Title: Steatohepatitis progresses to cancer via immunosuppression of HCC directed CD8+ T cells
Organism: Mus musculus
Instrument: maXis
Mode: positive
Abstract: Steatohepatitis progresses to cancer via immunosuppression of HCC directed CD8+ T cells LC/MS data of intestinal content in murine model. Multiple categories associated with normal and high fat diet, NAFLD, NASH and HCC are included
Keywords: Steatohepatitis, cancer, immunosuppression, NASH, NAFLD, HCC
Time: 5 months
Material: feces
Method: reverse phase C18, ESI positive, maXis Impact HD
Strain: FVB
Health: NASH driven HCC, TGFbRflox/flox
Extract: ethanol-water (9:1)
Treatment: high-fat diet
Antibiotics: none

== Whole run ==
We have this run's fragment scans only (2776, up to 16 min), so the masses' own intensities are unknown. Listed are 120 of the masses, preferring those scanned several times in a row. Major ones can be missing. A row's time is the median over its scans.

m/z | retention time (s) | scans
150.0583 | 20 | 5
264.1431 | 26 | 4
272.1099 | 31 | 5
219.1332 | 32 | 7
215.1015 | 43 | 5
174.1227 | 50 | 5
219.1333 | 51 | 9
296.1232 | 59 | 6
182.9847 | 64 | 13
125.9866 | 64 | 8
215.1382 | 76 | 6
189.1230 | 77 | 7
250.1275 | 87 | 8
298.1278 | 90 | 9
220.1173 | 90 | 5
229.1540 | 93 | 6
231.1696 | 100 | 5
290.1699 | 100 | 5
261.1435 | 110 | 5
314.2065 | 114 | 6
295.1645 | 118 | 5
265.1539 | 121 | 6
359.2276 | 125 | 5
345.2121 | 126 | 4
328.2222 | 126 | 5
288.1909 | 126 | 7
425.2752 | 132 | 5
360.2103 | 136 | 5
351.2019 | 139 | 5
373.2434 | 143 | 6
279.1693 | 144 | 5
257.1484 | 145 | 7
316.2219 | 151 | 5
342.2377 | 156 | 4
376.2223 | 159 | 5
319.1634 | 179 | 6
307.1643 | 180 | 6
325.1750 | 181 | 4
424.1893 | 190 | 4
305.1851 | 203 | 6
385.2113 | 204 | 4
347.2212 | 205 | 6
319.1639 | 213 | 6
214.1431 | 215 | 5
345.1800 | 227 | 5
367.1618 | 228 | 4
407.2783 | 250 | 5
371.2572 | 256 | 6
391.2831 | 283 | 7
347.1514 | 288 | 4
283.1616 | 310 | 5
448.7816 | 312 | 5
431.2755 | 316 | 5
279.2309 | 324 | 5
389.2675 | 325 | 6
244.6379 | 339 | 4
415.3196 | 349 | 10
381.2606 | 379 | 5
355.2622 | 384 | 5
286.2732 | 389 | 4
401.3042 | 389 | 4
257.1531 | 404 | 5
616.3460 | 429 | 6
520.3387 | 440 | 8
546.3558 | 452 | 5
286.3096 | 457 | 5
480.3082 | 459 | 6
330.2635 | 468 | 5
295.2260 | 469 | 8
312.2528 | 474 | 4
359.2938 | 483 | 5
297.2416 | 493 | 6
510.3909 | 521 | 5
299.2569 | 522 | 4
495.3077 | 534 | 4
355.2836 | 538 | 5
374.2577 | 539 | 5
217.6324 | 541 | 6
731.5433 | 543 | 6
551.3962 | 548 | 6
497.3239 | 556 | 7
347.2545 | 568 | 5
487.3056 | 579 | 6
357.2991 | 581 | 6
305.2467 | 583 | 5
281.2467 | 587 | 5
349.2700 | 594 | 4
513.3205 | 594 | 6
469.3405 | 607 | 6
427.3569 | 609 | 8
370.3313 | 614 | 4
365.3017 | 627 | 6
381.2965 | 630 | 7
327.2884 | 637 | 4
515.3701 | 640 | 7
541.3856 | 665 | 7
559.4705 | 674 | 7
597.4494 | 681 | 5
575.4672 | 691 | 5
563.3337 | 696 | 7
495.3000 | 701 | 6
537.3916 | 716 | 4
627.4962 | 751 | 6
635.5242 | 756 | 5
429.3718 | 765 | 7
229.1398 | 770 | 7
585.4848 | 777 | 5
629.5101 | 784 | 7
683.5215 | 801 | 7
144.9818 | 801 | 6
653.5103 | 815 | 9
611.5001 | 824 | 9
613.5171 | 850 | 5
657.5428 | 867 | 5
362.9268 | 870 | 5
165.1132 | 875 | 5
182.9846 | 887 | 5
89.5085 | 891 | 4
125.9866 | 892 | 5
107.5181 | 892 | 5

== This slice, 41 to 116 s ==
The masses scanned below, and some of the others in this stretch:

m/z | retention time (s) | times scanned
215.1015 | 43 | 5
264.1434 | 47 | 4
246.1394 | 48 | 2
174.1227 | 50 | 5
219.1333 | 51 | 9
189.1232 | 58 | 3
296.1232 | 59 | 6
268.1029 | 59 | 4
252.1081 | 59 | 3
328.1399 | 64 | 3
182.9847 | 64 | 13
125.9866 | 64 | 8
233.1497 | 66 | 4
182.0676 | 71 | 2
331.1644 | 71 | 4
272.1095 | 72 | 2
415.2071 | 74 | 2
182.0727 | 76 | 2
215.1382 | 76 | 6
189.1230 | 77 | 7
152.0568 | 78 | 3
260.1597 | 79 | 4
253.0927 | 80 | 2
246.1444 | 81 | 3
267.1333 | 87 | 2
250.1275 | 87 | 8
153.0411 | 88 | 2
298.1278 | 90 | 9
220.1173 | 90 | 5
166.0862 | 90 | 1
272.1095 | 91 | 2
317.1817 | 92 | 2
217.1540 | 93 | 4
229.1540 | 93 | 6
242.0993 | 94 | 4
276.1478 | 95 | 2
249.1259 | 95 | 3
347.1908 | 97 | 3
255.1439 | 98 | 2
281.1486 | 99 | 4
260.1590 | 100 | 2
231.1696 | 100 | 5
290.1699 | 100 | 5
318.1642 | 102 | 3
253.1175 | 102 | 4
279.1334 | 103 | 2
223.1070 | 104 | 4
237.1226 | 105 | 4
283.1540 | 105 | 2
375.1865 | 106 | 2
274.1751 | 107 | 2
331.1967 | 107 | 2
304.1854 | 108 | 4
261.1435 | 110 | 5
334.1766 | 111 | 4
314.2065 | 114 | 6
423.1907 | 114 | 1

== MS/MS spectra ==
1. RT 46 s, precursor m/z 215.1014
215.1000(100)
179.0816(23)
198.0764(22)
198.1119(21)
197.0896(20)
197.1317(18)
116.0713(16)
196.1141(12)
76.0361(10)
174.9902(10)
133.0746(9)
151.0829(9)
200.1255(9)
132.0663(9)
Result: Precursor loses 2 H2O to 179.0816.

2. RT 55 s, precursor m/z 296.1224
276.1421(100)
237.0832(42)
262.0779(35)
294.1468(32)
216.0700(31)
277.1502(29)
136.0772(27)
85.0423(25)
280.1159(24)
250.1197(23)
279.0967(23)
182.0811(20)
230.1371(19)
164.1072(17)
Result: Ion formula C13H18N3O5+; adduct and structure open. A better scan would help confirm this. Much of the strong signal is not assigned to this ion.

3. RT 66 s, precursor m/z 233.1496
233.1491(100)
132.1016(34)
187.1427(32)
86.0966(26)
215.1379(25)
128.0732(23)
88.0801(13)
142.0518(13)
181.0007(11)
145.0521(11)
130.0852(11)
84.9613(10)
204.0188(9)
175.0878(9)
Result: Ion formula C10H21N2O4+; adduct and structure open.

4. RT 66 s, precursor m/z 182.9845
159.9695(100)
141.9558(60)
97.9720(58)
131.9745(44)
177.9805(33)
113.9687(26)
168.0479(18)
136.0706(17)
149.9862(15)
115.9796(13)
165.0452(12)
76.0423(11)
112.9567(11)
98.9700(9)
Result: Likely inorganic or metal-containing ion. A better scan would help confirm this. Confidence 0.78.

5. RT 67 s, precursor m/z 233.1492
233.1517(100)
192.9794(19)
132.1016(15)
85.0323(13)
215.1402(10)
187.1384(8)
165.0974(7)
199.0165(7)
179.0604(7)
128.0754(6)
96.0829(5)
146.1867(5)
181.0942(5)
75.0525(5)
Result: Low-mass fragments fit 132.1016 C6H14NO2+.

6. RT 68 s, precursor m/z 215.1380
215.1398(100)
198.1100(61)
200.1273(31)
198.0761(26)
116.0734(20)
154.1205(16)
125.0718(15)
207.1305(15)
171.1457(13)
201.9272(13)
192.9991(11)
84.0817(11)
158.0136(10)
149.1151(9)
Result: Best ion formula, uncertain: C10H19N2O3+.

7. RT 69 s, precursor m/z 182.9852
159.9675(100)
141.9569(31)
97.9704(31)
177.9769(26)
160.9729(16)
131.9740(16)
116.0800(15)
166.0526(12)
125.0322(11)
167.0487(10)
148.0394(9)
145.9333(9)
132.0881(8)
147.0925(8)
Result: Likely inorganic or metal-containing ion. Confidence 0.80.

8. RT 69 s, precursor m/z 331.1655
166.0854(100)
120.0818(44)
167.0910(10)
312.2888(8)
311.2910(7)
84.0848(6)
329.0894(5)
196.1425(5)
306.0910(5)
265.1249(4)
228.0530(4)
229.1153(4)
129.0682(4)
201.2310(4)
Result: Ion formula C18H23N2O4+; adduct and structure open. A better scan would help confirm this. Confidence 0.95.
Annotated peaks:
  166.0854: C9H12NO2+ (loss of C9H11NO2)

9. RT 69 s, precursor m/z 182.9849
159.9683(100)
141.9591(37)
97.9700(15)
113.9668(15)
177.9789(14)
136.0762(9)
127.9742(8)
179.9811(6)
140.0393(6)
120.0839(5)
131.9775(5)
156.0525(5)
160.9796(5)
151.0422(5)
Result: Likely inorganic or metal-containing ion. Confidence 0.80.

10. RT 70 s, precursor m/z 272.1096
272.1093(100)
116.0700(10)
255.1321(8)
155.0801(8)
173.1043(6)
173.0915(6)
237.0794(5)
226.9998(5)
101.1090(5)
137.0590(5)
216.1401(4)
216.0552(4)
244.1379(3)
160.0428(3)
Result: Best ion formula, uncertain: C10H19NNaO6+. Another ion of the same compound would help confirm this.

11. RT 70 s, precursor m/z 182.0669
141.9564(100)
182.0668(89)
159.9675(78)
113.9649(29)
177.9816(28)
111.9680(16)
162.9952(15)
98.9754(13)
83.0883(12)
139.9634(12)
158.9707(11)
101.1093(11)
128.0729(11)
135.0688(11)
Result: Best ion formula, uncertain: C6H8N5O2+. The call may need more than this one scan. Much of the strong signal is not assigned to this ion.

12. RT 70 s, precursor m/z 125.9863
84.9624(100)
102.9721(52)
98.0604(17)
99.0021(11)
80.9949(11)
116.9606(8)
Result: Best ion formula, uncertain: C3H6Cl2N+. A better scan would help confirm this. Much of the strong signal is not assigned to this ion.

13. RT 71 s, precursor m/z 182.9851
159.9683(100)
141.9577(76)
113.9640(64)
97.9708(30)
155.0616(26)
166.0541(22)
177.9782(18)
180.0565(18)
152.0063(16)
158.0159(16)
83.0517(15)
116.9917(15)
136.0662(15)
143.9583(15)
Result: Likely inorganic or metal-containing ion. A better scan would help confirm this. Confidence 0.78.

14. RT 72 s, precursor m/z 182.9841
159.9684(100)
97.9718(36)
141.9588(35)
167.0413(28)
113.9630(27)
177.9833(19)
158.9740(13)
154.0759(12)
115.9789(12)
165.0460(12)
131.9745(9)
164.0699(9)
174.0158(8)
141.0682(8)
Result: Likely inorganic or metal-containing ion. Confidence 0.80.

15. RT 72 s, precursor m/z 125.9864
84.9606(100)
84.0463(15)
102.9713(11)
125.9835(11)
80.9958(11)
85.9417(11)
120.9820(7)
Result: Likely calcium adduct ion: CaC3H4NO2+. Confidence 0.65.

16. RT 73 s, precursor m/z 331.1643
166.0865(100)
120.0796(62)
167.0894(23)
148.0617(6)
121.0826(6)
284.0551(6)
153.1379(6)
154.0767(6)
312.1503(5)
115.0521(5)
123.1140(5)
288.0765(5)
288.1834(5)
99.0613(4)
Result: Ion formula C18H23N2O4+; adduct and structure open. A better scan would help confirm this. Confidence 0.95.
Annotated peaks:
  166.0865: C9H12NO2+ (loss of C9H11NO2)
  153.1379: C9H17N2+ (loss of C9H6O4)

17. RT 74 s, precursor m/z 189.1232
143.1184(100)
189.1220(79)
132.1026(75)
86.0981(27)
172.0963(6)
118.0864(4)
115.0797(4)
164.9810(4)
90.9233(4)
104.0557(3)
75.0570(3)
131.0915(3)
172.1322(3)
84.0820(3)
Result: Likely formula C8H16N2O3 ([M+H]+, ion C8H17N2O3+). Confidence 0.93. Likely class: Carboxylic acids and derivatives. A better scan would help confirm this.
Annotated peaks:
  189.1220: C8H17N2O3+ (precursor)
  172.0963: C8H14NO3+ (loss of NH3)
  143.1184: C7H15N2O+ (loss of CH2O2)
  132.1026: C6H14NO2+ (loss of C2H3NO)

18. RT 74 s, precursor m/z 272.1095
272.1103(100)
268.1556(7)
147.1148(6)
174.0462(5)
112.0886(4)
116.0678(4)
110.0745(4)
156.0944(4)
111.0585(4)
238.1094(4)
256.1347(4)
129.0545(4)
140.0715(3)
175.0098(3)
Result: Best ion formula, uncertain: C10H19NNaO6+. Another ion of the same compound would help confirm this.

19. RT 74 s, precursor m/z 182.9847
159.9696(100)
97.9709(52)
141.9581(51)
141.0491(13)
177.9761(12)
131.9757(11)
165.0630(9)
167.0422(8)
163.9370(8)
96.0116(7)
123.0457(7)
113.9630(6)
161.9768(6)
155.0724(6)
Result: Likely inorganic or metal-containing ion. Confidence 0.80.

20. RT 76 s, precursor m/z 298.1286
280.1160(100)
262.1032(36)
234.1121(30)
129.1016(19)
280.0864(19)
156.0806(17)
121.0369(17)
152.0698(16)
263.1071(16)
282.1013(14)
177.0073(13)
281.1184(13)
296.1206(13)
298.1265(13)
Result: Ion formula C14H20NO6+; adduct and structure open. A better scan would help confirm this.

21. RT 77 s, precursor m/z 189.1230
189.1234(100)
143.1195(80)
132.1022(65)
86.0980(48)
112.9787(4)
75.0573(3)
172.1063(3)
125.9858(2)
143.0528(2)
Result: Ion formula C8H17N2O3+; adduct and structure open. A better scan would help confirm this.

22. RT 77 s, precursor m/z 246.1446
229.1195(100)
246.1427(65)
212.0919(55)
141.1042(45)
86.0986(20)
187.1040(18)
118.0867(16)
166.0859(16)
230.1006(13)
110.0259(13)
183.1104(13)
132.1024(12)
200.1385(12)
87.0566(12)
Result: Precursor loses NH3 to 229.1195, CH2O2 to 200.1385. Low-mass fragments fit 132.1024 C6H14NO2+, 118.0867 C5H12NO2+.

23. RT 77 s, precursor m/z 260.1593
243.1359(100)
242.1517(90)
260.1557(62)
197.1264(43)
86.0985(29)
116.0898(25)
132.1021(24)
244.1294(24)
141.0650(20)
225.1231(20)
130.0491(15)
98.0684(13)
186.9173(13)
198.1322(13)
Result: Precursor loses H2O + NH3 to 225.1231. Low-mass fragments fit 141.0650 C6H9N2O2+, 132.1021 C6H14NO2+, 130.0491 C5H8NO3+.

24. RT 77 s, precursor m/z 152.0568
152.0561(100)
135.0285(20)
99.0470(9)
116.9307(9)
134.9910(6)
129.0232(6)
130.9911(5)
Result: Best ion formula, uncertain: C5H6N5O+. A better scan would help confirm this.

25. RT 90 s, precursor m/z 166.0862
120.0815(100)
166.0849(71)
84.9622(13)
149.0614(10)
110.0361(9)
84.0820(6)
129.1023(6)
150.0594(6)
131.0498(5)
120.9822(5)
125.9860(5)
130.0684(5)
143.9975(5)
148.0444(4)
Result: Ion formula C9H12NO2+; adduct and structure open. Confidence 1.00.
Possible structures (probability):
  Cinnamic acid, O=C(O)C=Cc1ccccc1 as [M+NH4]+ (21%)
  Phenylalanine, NC(Cc1ccccc1)C(=O)O as [M+H]+ (13%)
  not listed (66%)
Annotated peaks:
  166.0849: C9H12NO2+ (precursor)
  131.0498: C9H7O+ (loss of H2O + NH3)
  120.0815: C8H10N+ (loss of CH2O2)

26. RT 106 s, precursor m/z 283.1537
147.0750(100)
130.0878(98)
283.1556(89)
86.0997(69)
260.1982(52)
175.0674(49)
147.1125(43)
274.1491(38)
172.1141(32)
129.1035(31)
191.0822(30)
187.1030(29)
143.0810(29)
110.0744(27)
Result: Low-mass fragments fit 147.1125 C6H15N2O2+.

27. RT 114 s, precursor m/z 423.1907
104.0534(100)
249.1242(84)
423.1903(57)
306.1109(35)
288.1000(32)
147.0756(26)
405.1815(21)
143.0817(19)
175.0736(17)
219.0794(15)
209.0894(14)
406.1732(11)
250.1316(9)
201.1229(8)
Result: Precursor loses H2O to 405.1815. Low-mass fragments fit 147.0756 C5H11N2O3+, 143.0817 C6H11N2O2+.

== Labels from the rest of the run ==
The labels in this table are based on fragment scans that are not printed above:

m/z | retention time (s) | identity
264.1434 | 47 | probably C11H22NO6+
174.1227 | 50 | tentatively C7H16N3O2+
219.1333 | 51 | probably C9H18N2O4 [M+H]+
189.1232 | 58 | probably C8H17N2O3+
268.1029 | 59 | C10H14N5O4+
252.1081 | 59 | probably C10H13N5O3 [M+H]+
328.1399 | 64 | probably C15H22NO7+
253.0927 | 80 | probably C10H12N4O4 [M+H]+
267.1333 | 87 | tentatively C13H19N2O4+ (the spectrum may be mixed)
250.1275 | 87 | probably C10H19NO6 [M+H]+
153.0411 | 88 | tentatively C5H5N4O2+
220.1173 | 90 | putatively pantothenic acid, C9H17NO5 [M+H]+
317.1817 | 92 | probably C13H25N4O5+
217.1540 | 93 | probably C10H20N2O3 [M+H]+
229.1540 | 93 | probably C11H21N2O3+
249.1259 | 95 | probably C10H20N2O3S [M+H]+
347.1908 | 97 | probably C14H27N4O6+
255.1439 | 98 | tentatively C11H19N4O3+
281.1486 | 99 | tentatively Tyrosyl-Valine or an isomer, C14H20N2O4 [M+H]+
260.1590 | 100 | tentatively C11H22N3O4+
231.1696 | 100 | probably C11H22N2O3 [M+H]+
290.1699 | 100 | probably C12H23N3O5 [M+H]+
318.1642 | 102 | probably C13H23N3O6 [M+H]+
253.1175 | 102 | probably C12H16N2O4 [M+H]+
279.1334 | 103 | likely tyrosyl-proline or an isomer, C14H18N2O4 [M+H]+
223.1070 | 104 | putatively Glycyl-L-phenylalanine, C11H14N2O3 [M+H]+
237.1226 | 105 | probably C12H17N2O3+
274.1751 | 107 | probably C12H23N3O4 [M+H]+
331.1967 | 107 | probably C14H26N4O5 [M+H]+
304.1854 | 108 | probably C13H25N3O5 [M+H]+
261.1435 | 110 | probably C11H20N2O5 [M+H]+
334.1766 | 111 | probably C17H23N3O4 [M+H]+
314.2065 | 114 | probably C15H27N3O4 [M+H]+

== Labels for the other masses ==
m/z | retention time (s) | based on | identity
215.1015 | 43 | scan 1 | unknown
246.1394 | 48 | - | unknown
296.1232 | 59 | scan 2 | probably C13H18N3O5+ (the spectrum may be mixed)
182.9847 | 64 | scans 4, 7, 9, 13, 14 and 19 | probably an inorganic or metal-containing ion
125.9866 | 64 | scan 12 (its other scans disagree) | tentatively C3H6Cl2N+ (the spectrum may be mixed)
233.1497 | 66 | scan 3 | probably C10H21N2O4+
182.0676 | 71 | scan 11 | tentatively C6H8N5O2+ (the spectrum may be mixed)
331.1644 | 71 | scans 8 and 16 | probably C18H23N2O4+
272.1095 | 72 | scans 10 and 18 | tentatively C10H19NNaO6+
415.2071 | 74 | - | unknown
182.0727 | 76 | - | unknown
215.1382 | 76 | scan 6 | tentatively C10H19N2O3+
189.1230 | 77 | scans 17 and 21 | probably C8H16N2O3 [M+H]+
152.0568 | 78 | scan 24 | tentatively C5H6N5O+
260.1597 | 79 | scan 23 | unknown
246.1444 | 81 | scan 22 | unknown
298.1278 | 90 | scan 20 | probably C14H20NO6+
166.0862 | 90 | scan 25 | C9H12NO2+
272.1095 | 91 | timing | probably [M+Na]+ of the molecule that gives 250.1275 (C10H19NO6)
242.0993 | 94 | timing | probably [M+Na]+ of the molecule that gives 220.1173 (putatively pantothenic acid)
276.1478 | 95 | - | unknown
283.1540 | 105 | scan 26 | unknown
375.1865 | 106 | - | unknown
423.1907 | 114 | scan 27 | unknown

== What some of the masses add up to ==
- At 87 s, 2 masses probably come from one molecule, C10H19NO6: 250.1275 [M+H]+ and 272.1095 [M+Na]+.
- At 90 s, 2 masses probably come from one molecule, putatively pantothenic acid (C9H17NO5): 220.1173 [M+H]+ and 242.0993 [M+Na]+.